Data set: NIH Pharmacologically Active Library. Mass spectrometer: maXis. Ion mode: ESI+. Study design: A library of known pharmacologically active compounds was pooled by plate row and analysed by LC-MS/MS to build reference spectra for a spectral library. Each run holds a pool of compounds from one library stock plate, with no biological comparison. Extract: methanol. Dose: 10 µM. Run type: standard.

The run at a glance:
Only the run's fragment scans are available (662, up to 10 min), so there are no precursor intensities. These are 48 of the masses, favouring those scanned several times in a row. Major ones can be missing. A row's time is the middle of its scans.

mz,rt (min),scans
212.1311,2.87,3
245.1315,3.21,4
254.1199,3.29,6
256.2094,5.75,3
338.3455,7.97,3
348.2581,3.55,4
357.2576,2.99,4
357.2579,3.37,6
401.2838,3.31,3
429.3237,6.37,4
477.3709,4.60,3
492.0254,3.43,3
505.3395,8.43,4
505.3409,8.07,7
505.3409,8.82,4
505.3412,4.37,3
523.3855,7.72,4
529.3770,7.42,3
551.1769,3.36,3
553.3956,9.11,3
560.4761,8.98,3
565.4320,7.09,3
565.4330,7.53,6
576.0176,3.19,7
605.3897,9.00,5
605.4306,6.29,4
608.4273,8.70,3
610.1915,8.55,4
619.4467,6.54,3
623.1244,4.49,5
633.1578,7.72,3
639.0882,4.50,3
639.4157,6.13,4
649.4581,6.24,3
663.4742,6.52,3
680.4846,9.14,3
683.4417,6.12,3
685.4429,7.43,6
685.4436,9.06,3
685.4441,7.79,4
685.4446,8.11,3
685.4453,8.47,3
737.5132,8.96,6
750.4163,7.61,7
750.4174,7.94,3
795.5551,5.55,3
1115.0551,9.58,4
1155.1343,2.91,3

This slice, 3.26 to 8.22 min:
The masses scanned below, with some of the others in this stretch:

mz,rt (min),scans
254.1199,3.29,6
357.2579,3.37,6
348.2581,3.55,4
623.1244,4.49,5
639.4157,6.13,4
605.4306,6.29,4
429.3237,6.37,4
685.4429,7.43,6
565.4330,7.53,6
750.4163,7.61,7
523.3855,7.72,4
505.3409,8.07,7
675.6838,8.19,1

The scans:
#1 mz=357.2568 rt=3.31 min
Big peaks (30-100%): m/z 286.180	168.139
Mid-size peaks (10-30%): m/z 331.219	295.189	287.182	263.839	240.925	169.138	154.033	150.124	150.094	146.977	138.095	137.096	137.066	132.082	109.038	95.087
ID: The ion is C22H33N2O2+. Confidence 0.98. Likely class: Benzene and substituted derivatives.

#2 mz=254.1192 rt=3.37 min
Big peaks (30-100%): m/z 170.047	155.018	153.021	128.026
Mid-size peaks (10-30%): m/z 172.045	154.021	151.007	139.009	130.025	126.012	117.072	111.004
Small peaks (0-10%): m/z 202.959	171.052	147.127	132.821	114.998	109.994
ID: [M+H]+ of C11H16ClN5: Proguanil, CC(C)NC(=N)NC(N)=Nc1ccc(Cl)cc1. Confidence 1.00. Likely class: Organonitrogen compounds.
Chance of each structure for C11H16ClN5 [M+H]+: Proguanil, CC(C)NC(=N)NC(N)=Nc1ccc(Cl)cc1, p=100%; none of these, p=0%

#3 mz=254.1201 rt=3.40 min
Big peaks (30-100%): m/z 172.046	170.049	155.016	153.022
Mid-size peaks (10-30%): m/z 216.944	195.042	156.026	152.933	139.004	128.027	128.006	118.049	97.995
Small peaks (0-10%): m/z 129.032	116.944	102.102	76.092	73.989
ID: [M+H]+ of C11H16ClN5: Proguanil, CC(C)NC(=N)NC(N)=Nc1ccc(Cl)cc1. Confidence 1.00.
Chance of each structure for C11H16ClN5 [M+H]+: Proguanil, CC(C)NC(=N)NC(N)=Nc1ccc(Cl)cc1, p=100%; none of these, p=0%

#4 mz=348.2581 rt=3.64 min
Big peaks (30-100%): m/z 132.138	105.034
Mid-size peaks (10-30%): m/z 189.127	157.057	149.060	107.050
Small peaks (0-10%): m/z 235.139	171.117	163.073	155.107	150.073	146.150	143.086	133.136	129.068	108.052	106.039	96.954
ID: [M]+ of C21H34NO3: oxyphenonium, CC[N+](C)(CC)CCOC(=O)C(O)(c1ccccc1)C1CCCCC1. Confidence 0.93.

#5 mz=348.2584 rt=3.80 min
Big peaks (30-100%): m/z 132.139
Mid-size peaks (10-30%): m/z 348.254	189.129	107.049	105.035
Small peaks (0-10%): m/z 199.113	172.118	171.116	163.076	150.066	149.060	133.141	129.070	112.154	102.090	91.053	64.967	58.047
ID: [M]+ of C21H34NO3: oxyphenonium, CC[N+](C)(CC)CCOC(=O)C(O)(c1ccccc1)C1CCCCC1. Confidence 0.94.

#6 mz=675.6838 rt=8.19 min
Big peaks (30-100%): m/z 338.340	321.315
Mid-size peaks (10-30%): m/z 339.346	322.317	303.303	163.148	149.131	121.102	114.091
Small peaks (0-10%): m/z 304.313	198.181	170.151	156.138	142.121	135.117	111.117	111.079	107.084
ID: The ion is C44H87N2O2+. Confidence 0.97.

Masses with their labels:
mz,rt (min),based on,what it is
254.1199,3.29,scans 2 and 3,"Proguanil, C11H16ClN5 [M+H]+"
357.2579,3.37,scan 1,C22H33N2O2+
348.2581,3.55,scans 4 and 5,"oxyphenonium, C21H34NO3 [M]+"
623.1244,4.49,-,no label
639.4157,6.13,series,"probably an ethoxylated polymer, in a series with steps of C2H4O"
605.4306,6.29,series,"probably an ethoxylated polymer, in a series with steps of C2H4O"
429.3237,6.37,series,"probably an ethoxylated polymer, in a series with steps of C2H4O"
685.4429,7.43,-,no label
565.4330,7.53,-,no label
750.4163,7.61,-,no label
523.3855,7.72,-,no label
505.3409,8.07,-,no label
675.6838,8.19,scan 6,C44H87N2O2+